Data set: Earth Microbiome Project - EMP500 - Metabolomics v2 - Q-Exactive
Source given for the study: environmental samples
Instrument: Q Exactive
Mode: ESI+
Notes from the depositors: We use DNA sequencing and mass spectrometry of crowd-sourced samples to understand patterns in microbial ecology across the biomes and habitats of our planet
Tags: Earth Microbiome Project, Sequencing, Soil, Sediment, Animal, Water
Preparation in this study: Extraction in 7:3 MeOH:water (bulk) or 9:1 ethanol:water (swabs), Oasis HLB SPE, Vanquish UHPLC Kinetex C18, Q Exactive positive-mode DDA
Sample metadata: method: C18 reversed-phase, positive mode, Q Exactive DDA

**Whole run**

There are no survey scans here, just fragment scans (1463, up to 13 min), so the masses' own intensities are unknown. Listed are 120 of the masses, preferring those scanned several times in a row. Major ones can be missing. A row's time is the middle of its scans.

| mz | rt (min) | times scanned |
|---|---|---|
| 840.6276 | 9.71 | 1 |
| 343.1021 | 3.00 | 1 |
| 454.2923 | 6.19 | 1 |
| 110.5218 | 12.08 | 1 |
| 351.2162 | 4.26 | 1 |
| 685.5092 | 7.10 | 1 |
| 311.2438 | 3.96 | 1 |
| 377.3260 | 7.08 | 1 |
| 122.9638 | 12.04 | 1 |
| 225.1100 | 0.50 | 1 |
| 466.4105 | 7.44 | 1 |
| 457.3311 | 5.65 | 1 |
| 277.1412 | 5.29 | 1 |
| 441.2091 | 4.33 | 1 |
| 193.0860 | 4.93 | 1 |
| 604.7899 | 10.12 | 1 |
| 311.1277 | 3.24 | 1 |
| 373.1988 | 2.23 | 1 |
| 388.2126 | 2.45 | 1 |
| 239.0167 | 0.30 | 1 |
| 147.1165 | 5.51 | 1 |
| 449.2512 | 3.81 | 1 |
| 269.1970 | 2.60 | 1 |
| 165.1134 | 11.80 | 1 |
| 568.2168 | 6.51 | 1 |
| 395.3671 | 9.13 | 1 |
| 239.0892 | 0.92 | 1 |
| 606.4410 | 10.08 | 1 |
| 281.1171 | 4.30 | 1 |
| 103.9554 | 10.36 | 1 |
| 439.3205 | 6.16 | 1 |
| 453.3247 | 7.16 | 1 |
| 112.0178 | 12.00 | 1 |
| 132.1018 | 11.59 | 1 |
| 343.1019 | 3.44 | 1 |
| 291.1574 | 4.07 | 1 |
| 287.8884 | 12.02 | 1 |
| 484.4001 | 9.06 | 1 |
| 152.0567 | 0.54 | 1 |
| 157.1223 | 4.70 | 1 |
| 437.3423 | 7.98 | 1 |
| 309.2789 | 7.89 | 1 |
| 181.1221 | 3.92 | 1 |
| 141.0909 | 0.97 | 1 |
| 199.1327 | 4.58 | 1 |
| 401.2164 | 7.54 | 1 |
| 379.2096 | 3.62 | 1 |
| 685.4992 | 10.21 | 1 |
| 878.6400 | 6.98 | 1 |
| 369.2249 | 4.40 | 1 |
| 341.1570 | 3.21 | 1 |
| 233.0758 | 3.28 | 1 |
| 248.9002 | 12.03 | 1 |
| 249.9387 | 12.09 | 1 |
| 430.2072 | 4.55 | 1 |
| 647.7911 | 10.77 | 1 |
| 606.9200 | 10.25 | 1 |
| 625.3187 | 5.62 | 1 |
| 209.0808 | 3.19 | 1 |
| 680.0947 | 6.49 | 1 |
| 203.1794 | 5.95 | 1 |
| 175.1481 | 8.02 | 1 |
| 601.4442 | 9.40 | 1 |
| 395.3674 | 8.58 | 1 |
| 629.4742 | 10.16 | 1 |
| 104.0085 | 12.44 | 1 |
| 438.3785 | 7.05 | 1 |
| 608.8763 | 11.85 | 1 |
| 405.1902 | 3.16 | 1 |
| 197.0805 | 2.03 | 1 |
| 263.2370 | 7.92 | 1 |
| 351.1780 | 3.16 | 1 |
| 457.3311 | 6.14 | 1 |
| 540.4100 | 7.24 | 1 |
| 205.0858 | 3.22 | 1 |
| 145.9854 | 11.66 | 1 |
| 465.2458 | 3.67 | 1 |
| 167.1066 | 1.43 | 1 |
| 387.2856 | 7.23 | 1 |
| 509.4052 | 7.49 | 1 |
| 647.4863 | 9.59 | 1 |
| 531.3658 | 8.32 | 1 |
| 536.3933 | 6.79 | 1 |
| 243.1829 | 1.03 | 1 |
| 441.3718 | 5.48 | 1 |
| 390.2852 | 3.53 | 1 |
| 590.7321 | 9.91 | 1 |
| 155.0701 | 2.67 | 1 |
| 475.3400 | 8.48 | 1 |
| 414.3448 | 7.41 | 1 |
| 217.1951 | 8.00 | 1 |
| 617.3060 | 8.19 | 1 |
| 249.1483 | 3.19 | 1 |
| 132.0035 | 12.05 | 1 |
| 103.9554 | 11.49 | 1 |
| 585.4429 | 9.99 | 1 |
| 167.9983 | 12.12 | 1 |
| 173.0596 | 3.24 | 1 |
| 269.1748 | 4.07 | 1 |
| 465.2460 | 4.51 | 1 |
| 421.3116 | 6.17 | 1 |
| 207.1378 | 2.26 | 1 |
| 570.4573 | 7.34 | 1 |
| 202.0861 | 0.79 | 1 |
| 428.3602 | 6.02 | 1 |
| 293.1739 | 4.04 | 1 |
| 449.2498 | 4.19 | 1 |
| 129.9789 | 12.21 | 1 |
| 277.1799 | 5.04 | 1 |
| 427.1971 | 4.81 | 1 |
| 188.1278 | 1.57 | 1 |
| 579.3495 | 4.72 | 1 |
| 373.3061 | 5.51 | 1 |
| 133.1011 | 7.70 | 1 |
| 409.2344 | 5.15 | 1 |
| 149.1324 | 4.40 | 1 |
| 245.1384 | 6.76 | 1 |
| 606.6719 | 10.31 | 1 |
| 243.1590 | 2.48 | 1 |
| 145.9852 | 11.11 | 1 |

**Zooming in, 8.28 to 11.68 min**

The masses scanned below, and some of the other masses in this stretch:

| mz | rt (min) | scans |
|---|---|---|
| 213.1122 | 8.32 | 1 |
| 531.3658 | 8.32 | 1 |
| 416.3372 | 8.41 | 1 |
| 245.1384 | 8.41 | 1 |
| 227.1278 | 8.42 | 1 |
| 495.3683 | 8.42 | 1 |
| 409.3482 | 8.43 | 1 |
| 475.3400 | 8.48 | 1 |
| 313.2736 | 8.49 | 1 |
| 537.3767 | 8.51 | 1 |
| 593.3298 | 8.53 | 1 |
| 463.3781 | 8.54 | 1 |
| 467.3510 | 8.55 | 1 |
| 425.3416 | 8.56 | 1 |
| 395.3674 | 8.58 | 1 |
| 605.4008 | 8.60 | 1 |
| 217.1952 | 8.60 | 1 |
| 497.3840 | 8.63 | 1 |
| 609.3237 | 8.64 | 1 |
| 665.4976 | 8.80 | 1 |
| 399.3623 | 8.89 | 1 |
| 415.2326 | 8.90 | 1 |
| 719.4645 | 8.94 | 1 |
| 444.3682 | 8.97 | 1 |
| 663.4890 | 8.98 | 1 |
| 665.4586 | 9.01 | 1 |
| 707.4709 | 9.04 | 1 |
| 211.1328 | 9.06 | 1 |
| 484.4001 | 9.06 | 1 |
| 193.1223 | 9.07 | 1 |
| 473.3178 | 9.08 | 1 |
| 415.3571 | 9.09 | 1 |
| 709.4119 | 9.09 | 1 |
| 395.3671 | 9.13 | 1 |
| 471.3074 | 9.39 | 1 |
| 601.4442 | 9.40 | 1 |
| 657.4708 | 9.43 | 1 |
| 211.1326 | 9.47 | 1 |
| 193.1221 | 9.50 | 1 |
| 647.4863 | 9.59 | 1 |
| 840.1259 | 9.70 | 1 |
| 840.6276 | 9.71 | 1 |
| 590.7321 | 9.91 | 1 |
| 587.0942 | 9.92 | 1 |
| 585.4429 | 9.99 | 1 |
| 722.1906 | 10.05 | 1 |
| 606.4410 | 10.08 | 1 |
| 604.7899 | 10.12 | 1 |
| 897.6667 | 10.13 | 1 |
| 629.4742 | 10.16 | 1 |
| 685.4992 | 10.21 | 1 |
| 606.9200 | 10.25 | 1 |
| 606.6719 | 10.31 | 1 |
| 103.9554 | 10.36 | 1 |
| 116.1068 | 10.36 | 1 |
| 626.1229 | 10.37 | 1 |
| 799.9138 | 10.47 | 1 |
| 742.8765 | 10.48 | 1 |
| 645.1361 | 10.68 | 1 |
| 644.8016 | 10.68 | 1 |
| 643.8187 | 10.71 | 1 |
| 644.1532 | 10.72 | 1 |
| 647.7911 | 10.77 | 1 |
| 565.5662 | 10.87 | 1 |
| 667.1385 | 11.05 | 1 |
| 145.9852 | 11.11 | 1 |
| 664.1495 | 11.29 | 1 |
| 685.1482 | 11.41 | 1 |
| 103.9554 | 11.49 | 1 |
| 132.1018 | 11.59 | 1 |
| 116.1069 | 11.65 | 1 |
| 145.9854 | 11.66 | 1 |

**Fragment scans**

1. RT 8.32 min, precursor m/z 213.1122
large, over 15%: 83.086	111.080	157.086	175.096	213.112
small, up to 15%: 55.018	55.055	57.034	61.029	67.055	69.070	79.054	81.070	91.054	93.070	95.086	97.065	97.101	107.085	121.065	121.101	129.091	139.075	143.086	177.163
The ion is C11H17O4+. Estimated probability 0.99.
Structure candidates, most likely first:
- 8-oxo-8-prop-2-ynoxyoctanoic acid, C#CCOC(=O)CCCCCCC(=O)O as [M+H]+ 26%
- 8-(oxiran-2-ylmethoxy)-8-oxooctanoic acid, O=C(O)CCCCCCC(=O)OCC1CO1 as [M+H-H2O]+ 12%
- not listed 62%
Peak assignments:
- 55.018 C3H3O+ (C8H14O3 lost)
- 55.055 C4H7+ (C7H10O4 lost)
- 67.055 C5H7+ (C6H10O4 lost)
- 69.070 C5H9+ (C6H8O4 lost)
- 79.054 C6H7+ (C5H10O4 lost)
- 83.086 C6H11+ (C5H6O4 lost)
- 93.070 C7H9+ (C4H8O4 lost)
- 95.086 C7H11+ (C4H6O4 lost)
- 97.065 C6H9O+ (C5H8O3 lost)
- 111.080 C7H11O+ (C4H6O3 lost)
- 121.065 C8H9O+ (C3H8O3 lost)
- 129.091 C7H13O2+ (C4H4O2 lost)
- 139.075 C8H11O2+ (C3H6O2 lost)
- 157.086 C8H13O3+ (C3H4O lost)
- 175.096 C8H15O4+ (C3H2 lost)
- 213.112 precursor

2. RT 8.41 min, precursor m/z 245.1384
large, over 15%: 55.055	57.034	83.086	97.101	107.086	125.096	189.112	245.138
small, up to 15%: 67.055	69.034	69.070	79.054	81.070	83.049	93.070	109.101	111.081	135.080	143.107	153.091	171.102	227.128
The ion is C12H21O5+. Possibly formed in the source. Estimated probability 1.00.
Peak assignments:
- 55.055 C4H7+ (C8H14O5 lost)
- 57.034 C3H5O+ (C9H16O4 lost)
- 67.055 C5H7+ (C7H14O5 lost)
- 69.034 C4H5O+ (C8H16O4 lost)
- 69.070 C5H9+ (C7H12O5 lost)
- 79.054 C6H7+ (C6H14O5 lost)
- 81.070 C6H9+ (C6H12O5 lost)
- 83.086 C6H11+ (C6H10O5 lost)
- 93.070 C7H9+ (C5H12O5 lost)
- 97.101 C7H13+ (C5H8O5 lost)
- 107.086 C8H11+ (C4H10O5 lost)
- 109.101 C8H13+ (C4H8O5 lost)
- 125.096 C8H13O+ (C4H8O4 lost)
- 135.080 C9H11O+
- 143.107 C8H15O2+ (C4H6O3 lost)
- 153.091 C9H13O2+ (C3H8O3 lost)
- 171.102 C9H15O3+ (C3H6O2 lost)
- 189.112 C9H17O4+ (C3H4O lost)
- 227.128 C12H19O4+ (H2O lost)
- 245.138 precursor

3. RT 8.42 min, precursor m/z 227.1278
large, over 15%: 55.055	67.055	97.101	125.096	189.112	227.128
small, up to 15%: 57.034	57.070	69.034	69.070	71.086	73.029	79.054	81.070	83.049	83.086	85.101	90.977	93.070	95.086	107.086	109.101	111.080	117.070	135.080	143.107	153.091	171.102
The ion is C12H19O4+. Possibly formed in the source. Estimated probability 0.99.
Peak assignments:
- 55.055 C4H7+ (C8H12O4 lost)
- 57.034 C3H5O+ (C9H14O3 lost)
- 57.070 C4H9+ (C8H10O4 lost)
- 67.055 C5H7+ (C7H12O4 lost)
- 69.034 C4H5O+ (C8H14O3 lost)
- 69.070 C5H9+ (C7H10O4 lost)
- 71.086 C5H11+ (C7H8O4 lost)
- 79.054 C6H7+ (C6H12O4 lost)
- 81.070 C6H9+ (C6H10O4 lost)
- 83.086 C6H11+ (C6H8O4 lost)
- 85.101 C6H13+ (C6H6O4 lost)
- 93.070 C7H9+ (C5H10O4 lost)
- 95.086 C7H11+ (C5H8O4 lost)
- 97.101 C7H13+ (C5H6O4 lost)
- 107.086 C8H11+ (C4H8O4 lost)
- 109.101 C8H13+ (C4H6O4 lost)
- 125.096 C8H13O+ (C4H6O3 lost)
- 135.080 C9H11O+ (C3H8O3 lost)
- 143.107 C8H15O2+ (C4H4O2 lost)
- 153.091 C9H13O2+ (C3H6O2 lost)
- 171.102 C9H15O3+ (C3H4O lost)
- 189.112 C9H17O4+ (C3H2 lost)
- 227.128 precursor

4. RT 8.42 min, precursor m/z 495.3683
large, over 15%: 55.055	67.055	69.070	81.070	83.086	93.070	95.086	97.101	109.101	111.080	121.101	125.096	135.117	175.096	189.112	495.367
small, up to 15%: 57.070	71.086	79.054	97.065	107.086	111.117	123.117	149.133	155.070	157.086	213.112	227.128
Tentative composition C29H51O6+. This ion alone may not settle the call. Estimated probability 0.68.
Peak assignments:
- 55.055 C4H7+
- 57.070 C4H9+
- 67.055 C5H7+
- 69.070 C5H9+
- 71.086 C5H11+
- 79.054 C6H7+
- 81.070 C6H9+
- 83.086 C6H11+
- 93.070 C7H9+
- 95.086 C7H11+
- 97.065 C6H9O+
- 97.101 C7H13+
- 107.086 C8H11+
- 109.101 C8H13+
- 111.080 C7H11O+
- 111.117 C8H15+
- 123.117 C9H15+
- 125.096 C8H13O+
- 135.117 C10H15+
- 149.133 C11H17+
- 155.070 C8H11O3+
- 157.086 C8H13O3+
- 175.096 C8H15O4+
- 189.112 C9H17O4+
- 213.112 C11H17O4+
- 227.128 C12H19O4+
- 495.367 precursor

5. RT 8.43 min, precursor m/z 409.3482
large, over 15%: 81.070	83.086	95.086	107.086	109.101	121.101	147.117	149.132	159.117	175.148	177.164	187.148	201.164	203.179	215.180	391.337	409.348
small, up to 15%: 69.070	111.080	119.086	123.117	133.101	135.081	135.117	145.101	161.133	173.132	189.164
The ion is C29H45O+. Estimated probability 1.00.
Peak assignments:
- 69.070 C5H9+
- 81.070 C6H9+
- 83.086 C6H11+
- 95.086 C7H11+
- 107.086 C8H11+
- 109.101 C8H13+
- 111.080 C7H11O+
- 119.086 C9H11+
- 123.117 C9H15+
- 133.101 C10H13+
- 135.081 C9H11O+
- 135.117 C10H15+
- 145.101 C11H13+
- 147.117 C11H15+
- 149.132 C11H17+
- 159.117 C12H15+
- 161.133 C12H17+
- 173.132 C13H17+
- 175.148 C13H19+
- 177.164 C13H21+
- 187.148 C14H19+
- 189.164 C14H21+
- 201.164 C15H21+
- 203.179 C15H23+
- 215.180 C16H23+ (C13H22O lost)
- 409.348 precursor

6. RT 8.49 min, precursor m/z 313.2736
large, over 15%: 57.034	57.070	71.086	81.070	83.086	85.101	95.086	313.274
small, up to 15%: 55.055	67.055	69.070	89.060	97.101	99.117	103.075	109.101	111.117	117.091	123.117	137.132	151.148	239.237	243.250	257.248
The ion is C19H37O3+. Estimated probability 1.00. Likely class: Glycerolipids.
Peak assignments:
- 55.055 C4H7+
- 57.034 C3H5O+
- 57.070 C4H9+
- 67.055 C5H7+
- 69.070 C5H9+
- 71.086 C5H11+
- 81.070 C6H9+
- 83.086 C6H11+
- 85.101 C6H13+
- 95.086 C7H11+
- 97.101 C7H13+
- 99.117 C7H15+
- 103.075 C5H11O2+
- 109.101 C8H13+
- 123.117 C9H15+ (C10H22O3 lost)
- 239.237 C16H31O+ (C3H6O2 lost)
- 257.248 C16H33O2+ (C3H4O lost)
- 313.274 precursor

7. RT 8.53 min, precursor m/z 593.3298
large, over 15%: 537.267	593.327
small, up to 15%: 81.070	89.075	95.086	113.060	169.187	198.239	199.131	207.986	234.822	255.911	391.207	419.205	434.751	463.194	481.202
Ion C30H50NaO10+, likely [M+Na]+ of C30H50O10; structure open. Estimated probability 0.91.
Peak assignments:
- 81.070 C6H9+
- 95.086 C7H11+
- 113.060 C6H9O2+
- 199.131 C9H20NaO3+
- 207.986 C5H4O9+•
- 419.205 C21H32NaO7+ (C9H18O3 lost)
- 463.194 C22H32NaO9+ (C8H18O lost)
- 537.267 C26H42NaO10+ (C4H8 lost)
- 593.327 precursor

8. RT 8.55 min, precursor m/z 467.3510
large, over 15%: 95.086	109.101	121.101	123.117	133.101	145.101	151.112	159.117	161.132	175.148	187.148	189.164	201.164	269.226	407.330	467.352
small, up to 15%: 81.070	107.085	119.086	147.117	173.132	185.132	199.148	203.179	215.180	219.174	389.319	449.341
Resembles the [M+H]+ spectrum of methyl betulonate (C=C(C)C1CCC2(C(=O)OC)CCC3(C)C(CCC4C5(C)CCC(=O)C(C)(C)C5CCC43C)C12, m/z 469.3676); the precursor differs by -H2. That gives C31H46O3 ([M+H]+). Likely change: two fewer hydrogens (one more ring or double bond). The formula is firmer than the structure.
Peak assignments:
- 81.070 C6H9+
- 95.086 C7H11+
- 107.085 C8H11+
- 109.101 C8H13+
- 119.086 C9H11+
- 123.117 C9H15+
- 133.101 C10H13+
- 145.101 C11H13+
- 147.117 C11H15+
- 159.117 C12H15+
- 161.132 C12H17+
- 173.132 C13H17+
- 175.148 C13H19+
- 185.132 C14H17+
- 187.148 C14H19+
- 189.164 C14H21+
- 199.148 C15H19+
- 201.164 C15H21+
- 203.179 C15H23+
- 215.180 C16H23+
- 219.174 C15H23O+
- 389.319 C29H41+ (C2H6O3 lost)
- 407.330 C29H43O+ (C2H4O2 lost)
- 449.341 C31H45O2+ (H2O lost)
- 467.352 precursor

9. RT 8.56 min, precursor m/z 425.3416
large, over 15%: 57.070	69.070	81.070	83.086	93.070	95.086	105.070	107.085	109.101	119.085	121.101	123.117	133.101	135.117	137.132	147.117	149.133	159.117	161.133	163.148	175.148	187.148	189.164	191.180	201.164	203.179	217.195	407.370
The ion is C29H45O2+. Estimated probability 0.90.
Peak assignments:
- 57.070 C4H9+
- 69.070 C5H9+
- 81.070 C6H9+
- 83.086 C6H11+
- 93.070 C7H9+
- 95.086 C7H11+
- 105.070 C8H9+
- 107.085 C8H11+
- 109.101 C8H13+
- 119.085 C9H11+
- 123.117 C9H15+
- 133.101 C10H13+
- 135.117 C10H15+
- 137.132 C10H17+
- 147.117 C11H15+
- 149.133 C11H17+
- 159.117 C12H15+
- 161.133 C12H17+
- 163.148 C12H19+
- 175.148 C13H19+
- 187.148 C14H19+
- 189.164 C14H21+
- 191.180 C14H23+
- 201.164 C15H21+
- 203.179 C15H23+
- 217.195 C16H25+

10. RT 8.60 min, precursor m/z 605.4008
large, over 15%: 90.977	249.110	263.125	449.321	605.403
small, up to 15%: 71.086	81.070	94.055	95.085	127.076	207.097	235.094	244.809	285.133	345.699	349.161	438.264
Fragments with one fitting formula: 95.085 C7H11+, 81.070 C6H9+, 71.086 C5H11+.

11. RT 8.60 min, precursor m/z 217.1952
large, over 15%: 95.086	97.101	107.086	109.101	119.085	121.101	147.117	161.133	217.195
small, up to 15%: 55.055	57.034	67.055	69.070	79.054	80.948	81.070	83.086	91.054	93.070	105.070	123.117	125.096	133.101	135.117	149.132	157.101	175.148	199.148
The ion is C16H25+. Estimated probability 1.00.
Peak assignments:
- 55.055 C4H7+ (C12H18 lost)
- 67.055 C5H7+ (C11H18 lost)
- 69.070 C5H9+ (C11H16 lost)
- 79.054 C6H7+ (C10H18 lost)
- 81.070 C6H9+ (C10H16 lost)
- 83.086 C6H11+ (C10H14 lost)
- 91.054 C7H7+ (C9H18 lost)
- 93.070 C7H9+ (C9H16 lost)
- 95.086 C7H11+ (C9H14 lost)
- 97.101 C7H13+ (C9H12 lost)
- 105.070 C8H9+ (C8H16 lost)
- 107.086 C8H11+ (C8H14 lost)
- 109.101 C8H13+ (C8H12 lost)
- 119.085 C9H11+ (C7H14 lost)
- 123.117 C9H15+ (C7H10 lost)
- 133.101 C10H13+ (C6H12 lost)
- 135.117 C10H15+ (C6H10 lost)
- 147.117 C11H15+ (C5H10 lost)
- 149.132 C11H17+ (C5H8 lost)
- 161.133 C12H17+ (C4H8 lost)
- 175.148 C13H19+ (C3H6 lost)
- 217.195 precursor

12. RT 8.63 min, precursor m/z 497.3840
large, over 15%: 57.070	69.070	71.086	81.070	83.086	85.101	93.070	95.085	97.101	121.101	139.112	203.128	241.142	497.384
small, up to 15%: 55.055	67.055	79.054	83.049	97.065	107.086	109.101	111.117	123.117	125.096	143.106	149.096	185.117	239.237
Formula only (level 4): C29H52O6, [M+H]+.
Peak assignments:
- 55.055 C4H7+
- 57.070 C4H9+
- 67.055 C5H7+
- 69.070 C5H9+
- 71.086 C5H11+
- 79.054 C6H7+
- 81.070 C6H9+
- 83.049 C5H7O+
- 83.086 C6H11+
- 85.101 C6H13+
- 93.070 C7H9+
- 95.085 C7H11+
- 97.065 C6H9O+
- 97.101 C7H13+
- 107.086 C8H11+
- 109.101 C8H13+
- 111.117 C8H15+
- 123.117 C9H15+
- 125.096 C8H13O+
- 139.112 C9H15O+
- 143.106 C8H15O2+
- 149.096 C10H13O+
- 185.117 C10H17O3+
- 203.128 C10H19O4+
- 239.237 C16H31O+
- 497.384 precursor

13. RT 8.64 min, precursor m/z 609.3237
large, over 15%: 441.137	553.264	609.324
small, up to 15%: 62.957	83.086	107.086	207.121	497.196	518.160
Fragments with one fitting formula: 107.086 C8H11+, 83.086 C6H11+.

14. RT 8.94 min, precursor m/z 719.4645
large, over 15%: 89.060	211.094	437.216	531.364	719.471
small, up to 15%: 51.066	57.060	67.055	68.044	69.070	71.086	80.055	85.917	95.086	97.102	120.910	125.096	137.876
Formula candidates: C39H69NaO8P+, score 0.15. Fragments with one fitting formula: 125.096 C8H13O+, 97.102 C7H13+, 95.086 C7H11+, 89.060 C4H9O2+, 71.086 C5H11+, 69.070 C5H9+, 67.055 C5H7+. Possible markers: 89.060 (polyethylene glycol unit).

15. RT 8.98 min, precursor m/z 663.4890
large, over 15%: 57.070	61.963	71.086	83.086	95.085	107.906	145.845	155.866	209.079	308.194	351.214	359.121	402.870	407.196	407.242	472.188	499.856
Fragments with one fitting formula: 95.085 C7H11+, 83.086 C6H11+, 71.086 C5H11+, 57.070 C4H9+.

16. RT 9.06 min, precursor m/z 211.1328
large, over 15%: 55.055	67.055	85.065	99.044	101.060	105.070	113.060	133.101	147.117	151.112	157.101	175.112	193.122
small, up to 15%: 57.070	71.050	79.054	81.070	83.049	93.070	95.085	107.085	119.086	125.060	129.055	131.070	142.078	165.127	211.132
The ion is C12H19O3+. Estimated probability 1.00.
Peak assignments:
- 55.055 C4H7+ (C8H12O3 lost)
- 57.070 C4H9+ (C8H10O3 lost)
- 67.055 C5H7+ (C7H12O3 lost)
- 71.050 C4H7O+ (C8H12O2 lost)
- 79.054 C6H7+ (C6H12O3 lost)
- 81.070 C6H9+ (C6H10O3 lost)
- 83.049 C5H7O+ (C7H12O2 lost)
- 85.065 C5H9O+ (C7H10O2 lost)
- 93.070 C7H9+ (C5H10O3 lost)
- 95.085 C7H11+ (C5H8O3 lost)
- 99.044 C5H7O2+ (C7H12O lost)
- 101.060 C5H9O2+ (C7H10O lost)
- 105.070 C8H9+ (C4H10O3 lost)
- 107.085 C8H11+ (C4H8O3 lost)
- 113.060 C6H9O2+ (C6H10O lost)
- 119.086 C9H11+ (C3H8O3 lost)
- 125.060 C7H9O2+ (C5H10O lost)
- 129.055 C6H9O3+ (C6H10 lost)
- 131.070 C6H11O3+ (C6H8 lost)
- 133.101 C10H13+ (C2H6O3 lost)
- 147.117 C11H15+ (CH2O2 + H2O lost)
- 151.112 C10H15O+ (C2H4O2 lost)
- 157.101 C12H13+ (3 H2O lost)
- 165.127 C11H17O+ (CH2O2 lost)
- 175.112 C12H15O+ (2 H2O lost)
- 193.122 C12H17O2+ (H2O lost)
- 211.132 precursor

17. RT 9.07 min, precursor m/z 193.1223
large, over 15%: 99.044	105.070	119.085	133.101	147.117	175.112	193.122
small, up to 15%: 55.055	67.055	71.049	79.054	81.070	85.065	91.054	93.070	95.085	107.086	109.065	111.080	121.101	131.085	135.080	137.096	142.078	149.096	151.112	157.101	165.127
The ion is C12H17O2+. Estimated probability 1.00.
Peak assignments:
- 55.055 C4H7+ (C8H10O2 lost)
- 71.049 C4H7O+ (C8H10O lost)
- 81.070 C6H9+ (C6H8O2 lost)
- 91.054 C7H7+ (C5H10O2 lost)
- 93.070 C7H9+ (C5H8O2 lost)
- 95.085 C7H11+ (C5H6O2 lost)
- 99.044 C5H7O2+ (C7H10 lost)
- 105.070 C8H9+ (C4H8O2 lost)
- 107.086 C8H11+ (C4H6O2 lost)
- 109.065 C7H9O+ (C5H8O lost)
- 111.080 C7H11O+ (C5H6O lost)
- 119.085 C9H11+ (C3H6O2 lost)
- 133.101 C10H13+ (C2H4O2 lost)
- 147.117 C11H15+ (CH2O2 lost)
- 151.112 C10H15O+ (C2H2O lost)
- 157.101 C12H13+ (2 H2O lost)
- 165.127 C11H17O+ (CO lost)
- 175.112 C12H15O+ (H2O lost)
- 193.122 precursor

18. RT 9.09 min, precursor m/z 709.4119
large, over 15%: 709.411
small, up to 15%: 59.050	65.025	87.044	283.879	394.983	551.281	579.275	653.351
Formula candidates: C33H61N2O14+, score 0.26. Mass differences fit C4H8 to 653.351. Fragments with one fitting formula: 87.044 C4H7O2+, 59.050 C3H7O+.

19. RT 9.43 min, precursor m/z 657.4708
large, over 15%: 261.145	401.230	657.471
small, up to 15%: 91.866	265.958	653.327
Tentative composition C38H66NaO7+. Estimated probability 0.64.
Peak assignments:
- 401.230 C22H34NaO5+
- 657.471 precursor

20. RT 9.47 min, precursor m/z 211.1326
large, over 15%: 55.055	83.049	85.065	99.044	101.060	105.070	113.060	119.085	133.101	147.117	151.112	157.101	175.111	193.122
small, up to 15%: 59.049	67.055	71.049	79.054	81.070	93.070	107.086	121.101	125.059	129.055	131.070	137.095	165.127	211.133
The ion is C12H19O3+. Estimated probability 1.00.
Peak assignments:
- 55.055 C4H7+ (C8H12O3 lost)
- 59.049 C3H7O+ (C9H12O2 lost)
- 67.055 C5H7+ (C7H12O3 lost)
- 71.049 C4H7O+ (C8H12O2 lost)
- 79.054 C6H7+ (C6H12O3 lost)
- 81.070 C6H9+ (C6H10O3 lost)
- 83.049 C5H7O+ (C7H12O2 lost)
- 85.065 C5H9O+ (C7H10O2 lost)
- 93.070 C7H9+ (C5H10O3 lost)
- 99.044 C5H7O2+ (C7H12O lost)
- 101.060 C5H9O2+ (C7H10O lost)
- 105.070 C8H9+ (C4H10O3 lost)
- 107.086 C8H11+ (C4H8O3 lost)
- 113.060 C6H9O2+ (C6H10O lost)
- 119.085 C9H11+ (C3H8O3 lost)
- 125.059 C7H9O2+ (C5H10O lost)
- 129.055 C6H9O3+ (C6H10 lost)
- 131.070 C6H11O3+ (C6H8 lost)
- 133.101 C10H13+ (C2H6O3 lost)
- 137.095 C9H13O+ (C3H6O2 lost)
- 147.117 C11H15+ (CH2O2 + H2O lost)
- 151.112 C10H15O+ (C2H4O2 lost)
- 157.101 C12H13+ (3 H2O lost)
- 165.127 C11H17O+ (CH2O2 lost)
- 175.111 C12H15O+ (2 H2O lost)
- 193.122 C12H17O2+ (H2O lost)
- 211.133 precursor

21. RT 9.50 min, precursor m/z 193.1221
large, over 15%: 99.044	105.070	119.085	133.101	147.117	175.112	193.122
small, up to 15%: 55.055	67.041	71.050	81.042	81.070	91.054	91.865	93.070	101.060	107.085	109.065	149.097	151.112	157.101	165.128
The ion is C12H17O2+. Estimated probability 1.00.
Peak assignments:
- 55.055 C4H7+ (C8H10O2 lost)
- 71.050 C4H7O+ (C8H10O lost)
- 81.070 C6H9+ (C6H8O2 lost)
- 91.054 C7H7+ (C5H10O2 lost)
- 93.070 C7H9+ (C5H8O2 lost)
- 99.044 C5H7O2+ (C7H10 lost)
- 101.060 C5H9O2+ (C7H8 lost)
- 105.070 C8H9+ (C4H8O2 lost)
- 107.085 C8H11+ (C4H6O2 lost)
- 109.065 C7H9O+ (C5H8O lost)
- 119.085 C9H11+ (C3H6O2 lost)
- 133.101 C10H13+ (C2H4O2 lost)
- 147.117 C11H15+ (CH2O2 lost)
- 149.097 C10H13O+ (C2H4O lost)
- 151.112 C10H15O+ (C2H2O lost)
- 157.101 C12H13+ (2 H2O lost)
- 165.128 C11H17O+ (CO lost)
- 175.112 C12H15O+ (H2O lost)
- 193.122 precursor

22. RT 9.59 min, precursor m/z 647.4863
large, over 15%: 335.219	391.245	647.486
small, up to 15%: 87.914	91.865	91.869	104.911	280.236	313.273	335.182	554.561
Ion C37H68NaO7+, likely [M+Na]+ of C37H68O7; structure open. Estimated probability 0.76.
Peak assignments:
- 313.273 C19H37O3+
- 335.182 C17H28NaO5+
- 335.219 C18H32NaO4+
- 391.245 C21H36NaO5+
- 647.486 precursor

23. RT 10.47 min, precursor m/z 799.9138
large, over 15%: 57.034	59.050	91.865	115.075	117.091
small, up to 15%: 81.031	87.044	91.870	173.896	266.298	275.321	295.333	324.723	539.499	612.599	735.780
Fragments with one fitting formula: 117.091 C6H13O2+, 115.075 C6H11O2+, 87.044 C4H7O2+, 59.050 C3H7O+, 57.034 C3H5O+.

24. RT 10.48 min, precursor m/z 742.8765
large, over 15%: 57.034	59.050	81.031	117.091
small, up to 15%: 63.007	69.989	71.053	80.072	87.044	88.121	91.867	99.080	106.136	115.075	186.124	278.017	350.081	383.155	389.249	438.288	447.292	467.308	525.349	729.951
Fragments with one fitting formula: 117.091 C6H13O2+, 115.075 C6H11O2+, 87.044 C4H7O2+, 59.050 C3H7O+, 57.034 C3H5O+.

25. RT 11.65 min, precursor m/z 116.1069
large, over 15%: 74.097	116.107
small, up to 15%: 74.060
The ion is C6H14NO+. Estimated probability 1.00. Likely class: Carboxylic acids and derivatives.
Peak assignments:
- 74.060 C3H8NO+ (C3H6 lost)
- 74.097 C4H12N+ (C2H2O lost)
- 116.107 precursor

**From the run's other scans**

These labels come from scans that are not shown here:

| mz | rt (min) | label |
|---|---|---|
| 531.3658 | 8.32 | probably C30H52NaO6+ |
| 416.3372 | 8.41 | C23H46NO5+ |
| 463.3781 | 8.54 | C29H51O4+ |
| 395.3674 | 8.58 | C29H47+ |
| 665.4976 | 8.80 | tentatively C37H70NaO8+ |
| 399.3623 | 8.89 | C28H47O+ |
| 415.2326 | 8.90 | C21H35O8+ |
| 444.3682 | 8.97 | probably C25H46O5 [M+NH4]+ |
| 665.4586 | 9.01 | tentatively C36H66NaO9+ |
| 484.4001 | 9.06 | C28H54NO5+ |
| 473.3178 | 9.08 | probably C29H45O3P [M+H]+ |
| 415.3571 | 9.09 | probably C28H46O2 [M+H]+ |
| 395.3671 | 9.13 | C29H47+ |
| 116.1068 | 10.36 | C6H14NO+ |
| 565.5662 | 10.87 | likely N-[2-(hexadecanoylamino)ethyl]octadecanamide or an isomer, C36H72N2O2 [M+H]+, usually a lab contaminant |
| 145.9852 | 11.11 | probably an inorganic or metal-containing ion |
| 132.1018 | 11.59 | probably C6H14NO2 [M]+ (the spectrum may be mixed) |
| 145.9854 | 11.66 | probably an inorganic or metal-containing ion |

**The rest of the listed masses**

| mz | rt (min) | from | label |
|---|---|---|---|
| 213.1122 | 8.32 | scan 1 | C11H17O4+ |
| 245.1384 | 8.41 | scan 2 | C12H21O5+ |
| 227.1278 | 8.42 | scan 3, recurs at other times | C12H19O4+ (perhaps background, or a peak's tail) |
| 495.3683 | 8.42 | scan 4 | tentatively C29H51O6+ |
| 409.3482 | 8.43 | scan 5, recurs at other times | C29H45O+ (perhaps background, or a peak's tail) |
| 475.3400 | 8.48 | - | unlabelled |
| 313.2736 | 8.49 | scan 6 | C19H37O3+ |
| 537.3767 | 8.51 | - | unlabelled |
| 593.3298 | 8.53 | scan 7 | probably C30H50O10 [M+Na]+ |
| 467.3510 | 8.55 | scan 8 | probably C31H46O3 [M+H]+ |
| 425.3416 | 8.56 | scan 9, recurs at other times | C29H45O2+ (perhaps background, or a peak's tail) |
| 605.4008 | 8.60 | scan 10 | unlabelled |
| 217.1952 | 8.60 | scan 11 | C16H25+ |
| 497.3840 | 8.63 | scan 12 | probably C29H52O6 [M+H]+ |
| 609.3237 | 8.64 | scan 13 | unlabelled |
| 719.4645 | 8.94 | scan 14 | unlabelled |
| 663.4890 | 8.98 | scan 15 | unlabelled |
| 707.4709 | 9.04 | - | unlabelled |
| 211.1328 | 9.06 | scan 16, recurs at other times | C12H19O3+ (perhaps background, or a peak's tail) |
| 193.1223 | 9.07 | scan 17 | C12H17O2+ |
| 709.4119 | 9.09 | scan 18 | unlabelled |
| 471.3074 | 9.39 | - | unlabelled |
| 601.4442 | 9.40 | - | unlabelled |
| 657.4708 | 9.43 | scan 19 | tentatively C38H66NaO7+ |
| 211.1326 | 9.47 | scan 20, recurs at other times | C12H19O3+ (perhaps background, or a peak's tail) |
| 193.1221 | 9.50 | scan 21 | C12H17O2+ |
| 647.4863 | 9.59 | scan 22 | probably C37H68O7 [M+Na]+ |
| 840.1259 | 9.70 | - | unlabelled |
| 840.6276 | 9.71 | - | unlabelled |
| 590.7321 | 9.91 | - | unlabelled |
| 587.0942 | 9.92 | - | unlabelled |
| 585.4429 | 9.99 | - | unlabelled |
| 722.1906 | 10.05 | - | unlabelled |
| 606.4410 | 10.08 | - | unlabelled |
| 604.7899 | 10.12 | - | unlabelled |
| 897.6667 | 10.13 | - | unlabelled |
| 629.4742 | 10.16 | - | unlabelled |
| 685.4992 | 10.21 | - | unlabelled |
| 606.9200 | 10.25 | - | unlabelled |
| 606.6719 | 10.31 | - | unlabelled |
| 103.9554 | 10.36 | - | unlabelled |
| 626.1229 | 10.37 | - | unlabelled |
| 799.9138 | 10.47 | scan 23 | unlabelled |
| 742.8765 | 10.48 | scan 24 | unlabelled |
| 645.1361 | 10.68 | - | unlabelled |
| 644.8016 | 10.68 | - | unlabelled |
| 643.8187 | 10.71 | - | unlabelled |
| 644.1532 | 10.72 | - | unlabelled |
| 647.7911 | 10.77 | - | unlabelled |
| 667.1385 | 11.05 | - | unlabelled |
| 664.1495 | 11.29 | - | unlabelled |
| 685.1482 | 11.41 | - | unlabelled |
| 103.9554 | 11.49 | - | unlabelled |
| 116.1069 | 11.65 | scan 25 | C6H14NO+ |